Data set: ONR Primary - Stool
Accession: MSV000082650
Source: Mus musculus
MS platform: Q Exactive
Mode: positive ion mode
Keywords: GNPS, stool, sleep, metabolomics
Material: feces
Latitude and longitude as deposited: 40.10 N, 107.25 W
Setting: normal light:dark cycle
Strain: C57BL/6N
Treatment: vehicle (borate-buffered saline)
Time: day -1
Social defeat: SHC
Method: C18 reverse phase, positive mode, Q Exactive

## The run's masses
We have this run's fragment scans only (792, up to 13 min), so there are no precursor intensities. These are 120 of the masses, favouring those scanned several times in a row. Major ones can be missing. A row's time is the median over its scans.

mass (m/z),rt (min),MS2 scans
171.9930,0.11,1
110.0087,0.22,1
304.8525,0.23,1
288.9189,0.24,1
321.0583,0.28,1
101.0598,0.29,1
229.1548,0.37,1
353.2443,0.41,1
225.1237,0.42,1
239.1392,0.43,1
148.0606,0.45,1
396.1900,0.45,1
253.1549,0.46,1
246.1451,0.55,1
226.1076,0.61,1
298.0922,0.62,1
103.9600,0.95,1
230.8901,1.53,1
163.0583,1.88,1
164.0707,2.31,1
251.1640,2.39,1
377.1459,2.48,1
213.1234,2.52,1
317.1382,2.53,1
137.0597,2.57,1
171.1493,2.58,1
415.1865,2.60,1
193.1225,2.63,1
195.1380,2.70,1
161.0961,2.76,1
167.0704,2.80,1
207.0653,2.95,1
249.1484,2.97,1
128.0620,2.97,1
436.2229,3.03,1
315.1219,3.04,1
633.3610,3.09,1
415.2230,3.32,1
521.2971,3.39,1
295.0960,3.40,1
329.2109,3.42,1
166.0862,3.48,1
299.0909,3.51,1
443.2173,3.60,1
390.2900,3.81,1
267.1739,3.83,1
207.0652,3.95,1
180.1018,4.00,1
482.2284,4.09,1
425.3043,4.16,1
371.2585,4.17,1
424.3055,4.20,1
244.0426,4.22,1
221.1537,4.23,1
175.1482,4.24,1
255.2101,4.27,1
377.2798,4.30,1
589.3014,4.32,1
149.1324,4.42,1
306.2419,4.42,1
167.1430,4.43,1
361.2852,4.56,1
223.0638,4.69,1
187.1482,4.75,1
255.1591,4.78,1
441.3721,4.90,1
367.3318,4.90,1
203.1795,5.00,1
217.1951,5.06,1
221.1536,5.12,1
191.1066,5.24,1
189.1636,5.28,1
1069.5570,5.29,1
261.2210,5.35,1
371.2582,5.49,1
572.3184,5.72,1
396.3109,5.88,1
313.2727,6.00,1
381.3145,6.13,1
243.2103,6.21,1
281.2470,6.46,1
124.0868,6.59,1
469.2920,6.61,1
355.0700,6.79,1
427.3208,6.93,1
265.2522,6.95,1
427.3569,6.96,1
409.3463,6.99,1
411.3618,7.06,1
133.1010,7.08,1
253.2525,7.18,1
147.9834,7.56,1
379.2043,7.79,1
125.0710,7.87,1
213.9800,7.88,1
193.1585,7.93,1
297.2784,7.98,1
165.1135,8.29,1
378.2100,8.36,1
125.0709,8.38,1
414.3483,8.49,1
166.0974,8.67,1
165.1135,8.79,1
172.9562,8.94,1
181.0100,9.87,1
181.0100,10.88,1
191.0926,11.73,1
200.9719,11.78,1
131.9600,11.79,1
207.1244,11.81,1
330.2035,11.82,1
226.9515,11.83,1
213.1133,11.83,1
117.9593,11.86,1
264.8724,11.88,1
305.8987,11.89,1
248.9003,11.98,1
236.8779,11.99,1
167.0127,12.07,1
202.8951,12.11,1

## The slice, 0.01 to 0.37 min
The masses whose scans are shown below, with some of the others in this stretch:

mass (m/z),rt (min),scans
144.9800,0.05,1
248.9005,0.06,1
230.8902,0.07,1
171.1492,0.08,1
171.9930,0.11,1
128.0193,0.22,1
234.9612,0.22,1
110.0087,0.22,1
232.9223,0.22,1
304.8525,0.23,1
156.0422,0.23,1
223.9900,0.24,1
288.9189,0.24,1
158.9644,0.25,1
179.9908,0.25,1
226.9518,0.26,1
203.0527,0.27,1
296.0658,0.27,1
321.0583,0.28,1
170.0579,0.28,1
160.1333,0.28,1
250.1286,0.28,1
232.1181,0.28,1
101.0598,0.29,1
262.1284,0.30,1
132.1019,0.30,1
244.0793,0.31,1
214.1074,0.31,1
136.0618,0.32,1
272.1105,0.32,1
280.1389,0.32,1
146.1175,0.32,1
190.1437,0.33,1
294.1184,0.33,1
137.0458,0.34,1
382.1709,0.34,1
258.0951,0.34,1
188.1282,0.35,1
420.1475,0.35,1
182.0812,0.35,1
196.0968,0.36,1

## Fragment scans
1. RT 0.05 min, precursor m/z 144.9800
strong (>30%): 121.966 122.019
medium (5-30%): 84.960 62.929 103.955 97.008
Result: Likely inorganic or metal-containing ion. (p = 0.80)

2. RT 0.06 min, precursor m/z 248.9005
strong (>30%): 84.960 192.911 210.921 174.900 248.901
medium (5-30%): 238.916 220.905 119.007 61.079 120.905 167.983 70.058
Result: Likely inorganic or metal-containing ion. (p = 0.80)

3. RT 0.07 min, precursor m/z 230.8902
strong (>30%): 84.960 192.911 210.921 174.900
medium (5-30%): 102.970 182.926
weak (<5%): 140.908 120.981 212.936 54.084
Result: Likely inorganic or metal-containing ion. (p = 0.80)

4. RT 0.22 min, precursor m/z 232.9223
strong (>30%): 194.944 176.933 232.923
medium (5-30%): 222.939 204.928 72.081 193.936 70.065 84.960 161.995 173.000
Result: Likely inorganic or metal-containing ion. (p = 0.80)

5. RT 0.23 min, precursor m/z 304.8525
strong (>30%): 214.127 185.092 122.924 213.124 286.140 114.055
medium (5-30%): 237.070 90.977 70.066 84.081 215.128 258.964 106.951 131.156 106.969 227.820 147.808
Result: Low-mass fragments fit 84.081 C5H10N+, 70.066 C4H8N+.

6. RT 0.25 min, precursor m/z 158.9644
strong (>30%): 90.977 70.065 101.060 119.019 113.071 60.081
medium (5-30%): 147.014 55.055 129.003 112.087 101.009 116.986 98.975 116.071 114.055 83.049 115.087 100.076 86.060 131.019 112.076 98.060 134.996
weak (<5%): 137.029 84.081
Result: Unassigned.

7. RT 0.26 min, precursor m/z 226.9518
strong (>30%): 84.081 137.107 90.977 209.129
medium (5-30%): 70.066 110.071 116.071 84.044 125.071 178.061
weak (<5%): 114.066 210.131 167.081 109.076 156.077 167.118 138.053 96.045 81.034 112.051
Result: Likely salt cluster ion. A better scan would help confirm this. (p = 0.95)

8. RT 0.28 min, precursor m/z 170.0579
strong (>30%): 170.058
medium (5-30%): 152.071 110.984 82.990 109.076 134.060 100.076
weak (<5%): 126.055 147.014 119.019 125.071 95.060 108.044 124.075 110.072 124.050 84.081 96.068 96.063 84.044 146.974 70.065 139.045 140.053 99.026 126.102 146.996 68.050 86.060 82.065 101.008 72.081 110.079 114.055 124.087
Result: Ion formula probably C6H13KNO2+. This ion alone may not settle the call.

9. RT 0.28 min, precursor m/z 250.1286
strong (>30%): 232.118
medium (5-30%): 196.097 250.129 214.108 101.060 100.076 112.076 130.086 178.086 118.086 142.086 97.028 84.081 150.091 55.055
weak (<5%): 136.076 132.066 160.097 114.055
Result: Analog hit: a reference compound | CC(CO)NC(C=O)C(O)C(O)C(O)CO | [M+H]+ | delta +12.0000 | +C. (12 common, 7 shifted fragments) Formula C10H19NO6, [M+H]+. The link is tentative.
Annotated peaks: 250.129: precursor; 232.118: C10H18NO5+ (H2O lost); 214.108: C10H16NO4+ (2 H2O lost); 196.097: C10H14NO3+ (3 H2O lost); 178.086: C10H12NO2+; 150.091: C9H12NO+; 142.086: C7H12NO2+ (C3H8O4 lost); 136.076: C8H10NO+; 130.086: C6H12NO2+ (C4H8O4 lost); 118.086: C5H12NO2+ (C5H8O4 lost); 114.055: C5H8NO2+ (C5H12O4 lost); 112.076: C6H10NO+ (C4H10O5 lost); 100.076: C5H10NO+ (C5H10O5 lost); 97.028: C5H5O2+; 84.081: C5H10N+ (C5H10O6 lost)

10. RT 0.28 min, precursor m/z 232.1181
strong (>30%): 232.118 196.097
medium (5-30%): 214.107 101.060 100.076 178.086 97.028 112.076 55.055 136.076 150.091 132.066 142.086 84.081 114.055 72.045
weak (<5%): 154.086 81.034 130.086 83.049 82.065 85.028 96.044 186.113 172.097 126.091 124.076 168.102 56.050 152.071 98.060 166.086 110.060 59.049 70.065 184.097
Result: Comes out with scan 9, and the two masses fit one molecule, C10H19NO6, as [M+H]+ there and [M+H-H2O]+ here. That would make the ion C10H18NO5+.
Annotated peaks: 232.118: precursor; 214.107: C10H16NO4+ (H2O lost); 196.097: C10H14NO3+ (2 H2O lost); 186.113: C9H16NO3+ (CH2O2 lost); 178.086: C10H12NO2+ (3 H2O lost); 172.097: C8H14NO3+ (C2H4O2 lost); 168.102: C9H14NO2+ (CH2O2 + H2O lost); 166.086: C9H12NO2+; 154.086: C8H12NO2+ (C2H6O3 lost); 152.071: C8H10NO2+; 150.091: C9H12NO+; 142.086: C7H12NO2+ (C3H6O3 lost); 136.076: C8H10NO+; 132.066: C5H10NO3+ (C5H8O2 lost); 130.086: C6H12NO2+ (C4H6O3 lost); 126.091: C7H12NO+ (C3H6O4 lost); 124.076: C7H10NO+ (C3H8O4 lost); 114.055: C5H8NO2+ (C5H10O3 lost); 112.076: C6H10NO+ (C4H8O4 lost); 101.060: C5H9O2+ (C5H9NO3 lost); 100.076: C5H10NO+ (C5H8O4 lost); 98.060: C5H8NO+ (C5H10O4 lost); 97.028: C5H5O2+ (C5H13NO3 lost); 96.044: C5H6NO+ (C5H12O4 lost); 85.028: C4H5O2+ (C6H13NO3 lost); 84.081: C5H10N+ (C5H8O5 lost); 83.049: C5H7O+ (C5H11NO4 lost); 82.065: C5H8N+ (C5H10O5 lost); 81.034: C5H5O+ (C5H13NO4 lost); 72.045: C3H6NO+ (C7H12O4 lost); 56.050: C3H6N+ (C7H12O5 lost); 55.055: C4H7+ (C6H11NO5 lost)

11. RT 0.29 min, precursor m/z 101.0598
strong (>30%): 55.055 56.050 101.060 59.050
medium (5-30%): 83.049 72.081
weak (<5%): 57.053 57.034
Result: Ion C5H9O2+, likely [M+H]+ of C5H8O2; structure open. (p = 0.98).
Annotated peaks: 101.060: precursor; 83.049: C5H7O+ (H2O lost); 59.050: C3H7O+ (C2H2O lost); 55.055: C4H7+ (CH2O2 lost)
Structure candidates for C5H8O2 [M+H]+, most likely first: 5-valerolactone, O=C1CCCCO1 (25%); 4-pentenoic acid, C=CCCC(=O)O (5%); Gamma-Valerolactone, CC1CCC(=O)O1 (5%); Glutaraldehyde, O=CCCCC=O (3%); not listed (62%)

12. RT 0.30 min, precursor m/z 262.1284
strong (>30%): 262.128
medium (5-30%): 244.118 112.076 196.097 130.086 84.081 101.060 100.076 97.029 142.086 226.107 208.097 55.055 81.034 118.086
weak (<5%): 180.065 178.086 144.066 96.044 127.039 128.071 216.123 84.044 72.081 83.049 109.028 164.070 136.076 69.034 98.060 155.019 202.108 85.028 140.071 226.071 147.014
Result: The ion is C11H20NO6+. (p = 0.99).
Annotated peaks: 262.128: precursor; 244.118: C11H18NO5+ (H2O lost); 226.107: C11H16NO4+ (2 H2O lost); 216.123: C10H18NO4+ (CH2O2 lost); 208.097: C11H14NO3+ (3 H2O lost); 202.108: C9H16NO4+ (C2H4O2 lost); 196.097: C10H14NO3+; 180.065: C9H10NO3+; 178.086: C10H12NO2+; 164.070: C9H10NO2+; 144.066: C6H10NO3+ (C5H10O3 lost); 142.086: C7H12NO2+ (C4H8O4 lost); 140.071: C7H10NO2+ (C4H10O4 lost); 136.076: C8H10NO+; 130.086: C6H12NO2+ (C5H8O4 lost); 128.071: C6H10NO2+ (C5H10O4 lost); 127.039: C6H7O3+ (C5H13NO3 lost); 118.086: C5H12NO2+ (C6H8O4 lost); 112.076: C6H10NO+ (C5H10O5 lost); 109.028: C6H5O2+; 101.060: C5H9O2+ (C6H11NO4 lost); 100.076: C5H10NO+ (C6H10O5 lost); 98.060: C5H8NO+ (C6H12O5 lost); 97.029: C5H5O2+ (C6H15NO4 lost); 96.044: C5H6NO+ (C6H14O5 lost); 85.028: C4H5O2+ (C7H15NO4 lost); 84.081: C5H10N+ (C6H10O6 lost); 84.044: C4H6NO+ (C7H14O5 lost); 83.049: C5H7O+ (C6H13NO5 lost); 81.034: C5H5O+ (C6H15NO5 lost); 72.081: C4H10N+ (C7H10O6 lost); 69.034: C4H5O+ (C7H15NO5 lost); 55.055: C4H7+

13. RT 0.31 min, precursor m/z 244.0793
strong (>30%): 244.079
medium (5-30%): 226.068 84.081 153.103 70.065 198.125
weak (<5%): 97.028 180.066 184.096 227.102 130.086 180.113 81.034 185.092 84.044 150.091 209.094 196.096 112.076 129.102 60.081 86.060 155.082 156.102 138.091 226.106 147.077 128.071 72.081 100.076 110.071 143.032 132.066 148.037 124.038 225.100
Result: Ion C8H15NNaO6+, likely [M+Na]+ of C8H15NO6; structure open. (p = 0.93). Class: Organooxygen compounds.
Annotated peaks: 244.079: precursor; 226.068: C8H13NNaO5+ (H2O lost); 143.032: C4H8NaO4+ (C4H7NO2 lost); 132.066: C5H10NO3+ (C3H5NaO3 lost); 130.086: C6H12NO2+ (C2H3NaO4 lost); 128.071: C6H10NO2+ (C2H5NaO4 lost); 124.038: C4H7NNaO2+ (C4H8O4 lost); 112.076: C6H10NO+ (C2H5NaO5 lost); 100.076: C5H10NO+ (C3H5NaO5 lost); 97.028: C5H5O2+; 86.060: C4H8NO+ (C4H7NaO5 lost); 84.081: C5H10N+ (C3H5NaO6 lost); 84.044: C4H6NO+ (C4H9NaO5 lost); 81.034: C5H5O+; 72.081: C4H10N+ (C4H5NaO6 lost); 70.065: C4H8N+ (C4H7NaO6 lost); 60.081: C3H10N+ (C5H5NaO6 lost)
Structure candidates for C8H15NO6 [M+Na]+, most likely first: N-acetylglucosamine, CC(=O)NC1C(O)OC(CO)C(O)C1O (18%); N-Acetyl-D-Mannosamine, CC(=O)NC(C=O)C(O)C(O)C(O)CO (10%); not listed (72%)

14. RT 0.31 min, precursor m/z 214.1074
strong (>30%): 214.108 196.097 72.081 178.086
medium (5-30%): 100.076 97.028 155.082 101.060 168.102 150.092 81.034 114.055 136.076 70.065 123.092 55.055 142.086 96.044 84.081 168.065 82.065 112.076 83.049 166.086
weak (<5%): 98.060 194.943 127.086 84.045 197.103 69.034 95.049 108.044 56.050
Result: Comes out with scan 9, and together they fit one molecule, C10H19NO6, as [M+H]+ there and [M+H-2H2O]+ here. That would make the ion C10H16NO4+.
Annotated peaks: 214.108: precursor; 196.097: C10H14NO3+ (H2O lost); 178.086: C10H12NO2+ (2 H2O lost); 168.102: C9H14NO2+ (CH2O2 lost); 168.065: C8H10NO3+ (C2H6O lost); 166.086: C9H12NO2+ (CH4O2 lost); 150.092: C9H12NO+ (CH2O2 + H2O lost); 142.086: C7H12NO2+ (C3H4O2 lost); 136.076: C8H10NO+ (C2H6O3 lost); 114.055: C5H8NO2+ (C5H8O2 lost); 112.076: C6H10NO+ (C4H6O3 lost); 101.060: C5H9O2+ (C5H7NO2 lost); 100.076: C5H10NO+ (C5H6O3 lost); 98.060: C5H8NO+ (C5H8O3 lost); 97.028: C5H5O2+ (C5H11NO2 lost); 96.044: C5H6NO+ (C5H10O3 lost); 84.081: C5H10N+ (C5H6O4 lost); 83.049: C5H7O+ (C5H9NO3 lost); 82.065: C5H8N+ (C5H8O4 lost); 81.034: C5H5O+ (C5H11NO3 lost); 72.081: C4H10N+ (C6H6O4 lost); 70.065: C4H8N+ (C6H8O4 lost); 55.055: C4H7+ (C6H9NO4 lost)

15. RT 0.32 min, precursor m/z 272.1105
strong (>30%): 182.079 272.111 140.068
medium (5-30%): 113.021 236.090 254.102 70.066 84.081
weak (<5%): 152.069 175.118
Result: Elutes with scan 9, and together they fit one molecule, C10H19NO6, as [M+H]+ there and [M+Na]+ here. The ion is then C10H19NNaO6+.
Annotated peaks: 272.111: precursor; 182.079: C7H13NNaO3+ (C3H6O3 lost); 152.069: C6H11NNaO2+ (C4H8O4 lost); 140.068: C5H11NNaO2+ (C5H8O4 lost); 113.021: C3H6NaO3+ (C7H13NO3 lost); 84.081: C5H10N+ (C5H9NaO6 lost); 70.066: C4H8N+

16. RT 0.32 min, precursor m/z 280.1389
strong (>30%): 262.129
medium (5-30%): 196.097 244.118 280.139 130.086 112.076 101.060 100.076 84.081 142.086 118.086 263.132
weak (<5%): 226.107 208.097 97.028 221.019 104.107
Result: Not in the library, but it fragments like a known compound (CC(CO)NC(C=O)C(O)C(O)C(O)CO) offset by +42.0106 = +C2H2O. 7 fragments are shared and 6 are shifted. Ion C11H22NO7+, neutral C11H21NO7. The scaffold is a hypothesis.
Annotated peaks: 280.139: precursor; 262.129: C11H20NO6+ (H2O lost); 244.118: C11H18NO5+ (2 H2O lost); 226.107: C11H16NO4+ (3 H2O lost); 208.097: C11H14NO3+; 196.097: C10H14NO3+; 142.086: C7H12NO2+ (C4H10O5 lost); 130.086: C6H12NO2+ (C5H10O5 lost); 118.086: C5H12NO2+ (C6H10O5 lost); 112.076: C6H10NO+ (C5H12O6 lost); 100.076: C5H10NO+ (C6H12O6 lost); 97.028: C5H5O2+; 84.081: C5H10N+ (C6H12O7 lost)

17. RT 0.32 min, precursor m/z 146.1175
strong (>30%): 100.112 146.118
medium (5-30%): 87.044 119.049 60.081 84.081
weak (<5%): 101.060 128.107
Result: The ion is C7H16NO2+. (p = 1.00). Class: Carboxylic acids and derivatives.
Annotated peaks: 146.118: precursor; 100.112: C6H14N+ (CH2O2 lost); 87.044: C4H7O2+ (C3H9N lost); 84.081: C5H10N+ (C2H6O2 lost); 60.081: C3H10N+ (C4H6O2 lost)

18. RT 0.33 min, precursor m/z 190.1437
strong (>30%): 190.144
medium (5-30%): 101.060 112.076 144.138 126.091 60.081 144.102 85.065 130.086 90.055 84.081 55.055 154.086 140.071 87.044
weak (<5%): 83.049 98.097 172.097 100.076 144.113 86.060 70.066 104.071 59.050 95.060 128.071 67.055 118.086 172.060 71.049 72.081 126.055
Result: The ion is C9H20NO3+. A better scan would help confirm this. (p = 0.97).
Annotated peaks: 190.144: precursor; 144.138: C8H18NO+ (CH2O2 lost); 144.102: C7H14NO2+ (C2H6O lost); 130.086: C6H12NO2+ (C3H8O lost); 128.071: C6H10NO2+; 126.091: C7H12NO+; 112.076: C6H10NO+; 104.071: C4H10NO2+ (C5H10O lost); 101.060: C5H9O2+ (C4H11NO lost); 100.076: C5H10NO+ (C4H10O2 lost); 98.097: C6H12N+ (C3H8O3 lost); 90.055: C3H8NO2+ (C6H12O lost); 87.044: C4H7O2+ (C5H13NO lost); 86.060: C4H8NO+ (C5H12O2 lost); 85.065: C5H9O+ (C4H11NO2 lost); 84.081: C5H10N+ (C4H10O3 lost); 83.049: C5H7O+; 70.066: C4H8N+ (C5H12O3 lost); 67.055: C5H7+; 60.081: C3H10N+ (C6H10O3 lost); 59.050: C3H7O+ (C6H13NO2 lost); 55.055: C4H7+ (C5H13NO3 lost)

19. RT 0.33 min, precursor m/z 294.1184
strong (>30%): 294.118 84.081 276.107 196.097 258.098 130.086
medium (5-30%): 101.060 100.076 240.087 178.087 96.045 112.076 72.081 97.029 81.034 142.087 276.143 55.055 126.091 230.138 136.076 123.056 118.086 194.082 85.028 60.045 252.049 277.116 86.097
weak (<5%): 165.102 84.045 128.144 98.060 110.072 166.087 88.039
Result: Ion C11H20NO8+, likely [M+H]+ of C11H19NO8; structure open. (p = 0.92).
Annotated peaks: 294.118: precursor; 276.107: C11H18NO7+ (H2O lost); 258.098: C11H16NO6+ (2 H2O lost); 240.087: C11H14NO5+ (3 H2O lost); 196.097: C10H14NO3+; 194.082: C10H12NO3+; 178.087: C10H12NO2+; 166.087: C9H12NO2+; 142.087: C7H12NO2+ (C4H8O6 lost); 136.076: C8H10NO+; 130.086: C6H12NO2+ (C5H8O6 lost); 128.144: C8H18N+ (C3H2O8 lost); 126.091: C7H12NO+ (C4H8O7 lost); 118.086: C5H12NO2+ (C6H8O6 lost); 112.076: C6H10NO+ (C5H10O7 lost); 101.060: C5H9O2+ (C6H11NO6 lost); 100.076: C5H10NO+ (C6H10O7 lost); 98.060: C5H8NO+ (C6H12O7 lost); 97.029: C5H5O2+ (C6H15NO6 lost); 96.045: C5H6NO+ (C6H14O7 lost); 88.039: C3H6NO2+; 86.097: C5H12N+; 85.028: C4H5O2+; 84.081: C5H10N+; 84.045: C4H6NO+; 81.034: C5H5O+; 72.081: C4H10N+; 60.045: C2H6NO+; 55.055: C4H7+
Structure candidates for C11H19NO8 [M+H]+, most likely first: CC(C)C(NC(=O)C1OC(O)C(O)C(O)C1O)C(=O)O (in silico) (14%); CC(C)C(NC(=O)C(O)C(O)C(O)C(O)C=O)C(=O)O (in silico) (3%); not listed (83%)

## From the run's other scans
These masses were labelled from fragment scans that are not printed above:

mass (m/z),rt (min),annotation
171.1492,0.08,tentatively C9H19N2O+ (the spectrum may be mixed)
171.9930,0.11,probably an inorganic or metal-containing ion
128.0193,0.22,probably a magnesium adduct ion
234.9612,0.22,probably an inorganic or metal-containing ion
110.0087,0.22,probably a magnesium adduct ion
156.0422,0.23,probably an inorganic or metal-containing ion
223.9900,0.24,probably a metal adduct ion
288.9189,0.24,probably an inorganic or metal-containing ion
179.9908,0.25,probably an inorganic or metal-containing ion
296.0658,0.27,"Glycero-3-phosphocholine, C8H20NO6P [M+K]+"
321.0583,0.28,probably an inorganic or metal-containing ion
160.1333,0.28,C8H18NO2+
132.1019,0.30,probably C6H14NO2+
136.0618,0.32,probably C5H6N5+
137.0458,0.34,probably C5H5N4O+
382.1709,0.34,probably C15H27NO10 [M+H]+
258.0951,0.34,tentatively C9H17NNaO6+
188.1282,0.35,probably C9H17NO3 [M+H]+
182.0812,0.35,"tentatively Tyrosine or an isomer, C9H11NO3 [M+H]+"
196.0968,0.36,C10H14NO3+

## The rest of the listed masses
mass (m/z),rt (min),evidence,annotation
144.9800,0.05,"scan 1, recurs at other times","probably an inorganic or metal-containing ion (perhaps background, or a peak's tail)"
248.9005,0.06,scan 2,probably an inorganic or metal-containing ion
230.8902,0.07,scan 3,probably an inorganic or metal-containing ion
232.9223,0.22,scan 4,probably an inorganic or metal-containing ion
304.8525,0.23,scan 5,not assigned
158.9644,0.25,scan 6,not assigned
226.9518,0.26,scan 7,probably a salt cluster ion
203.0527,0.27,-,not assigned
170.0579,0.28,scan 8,tentatively C6H13KNO2+
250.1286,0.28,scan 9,probably C10H19NO6 [M+H]+
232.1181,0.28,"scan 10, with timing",probably [M+H-H2O]+ of the molecule that gives 250.1286 (C10H19NO6)
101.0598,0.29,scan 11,probably C5H8O2 [M+H]+
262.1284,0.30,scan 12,C11H20NO6+
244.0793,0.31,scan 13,probably C8H15NO6 [M+Na]+
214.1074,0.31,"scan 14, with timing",probably [M+H-2H2O]+ of the molecule that gives 250.1286 (C10H19NO6)
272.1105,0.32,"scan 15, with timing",probably [M+Na]+ of the molecule that gives 250.1286 (C10H19NO6)
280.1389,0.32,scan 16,C11H22NO7+
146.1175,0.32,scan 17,C7H16NO2+
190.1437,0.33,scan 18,probably C9H20NO3+
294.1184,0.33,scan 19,probably C11H19NO8 [M+H]+
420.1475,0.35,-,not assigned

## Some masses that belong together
- At 0.28 min, 4 masses probably come from one molecule, C10H19NO6: 250.1286 [M+H]+, 272.1105 [M+Na]+, 232.1181 [M+H-H2O]+ and 214.1074 [M+H-2H2O]+.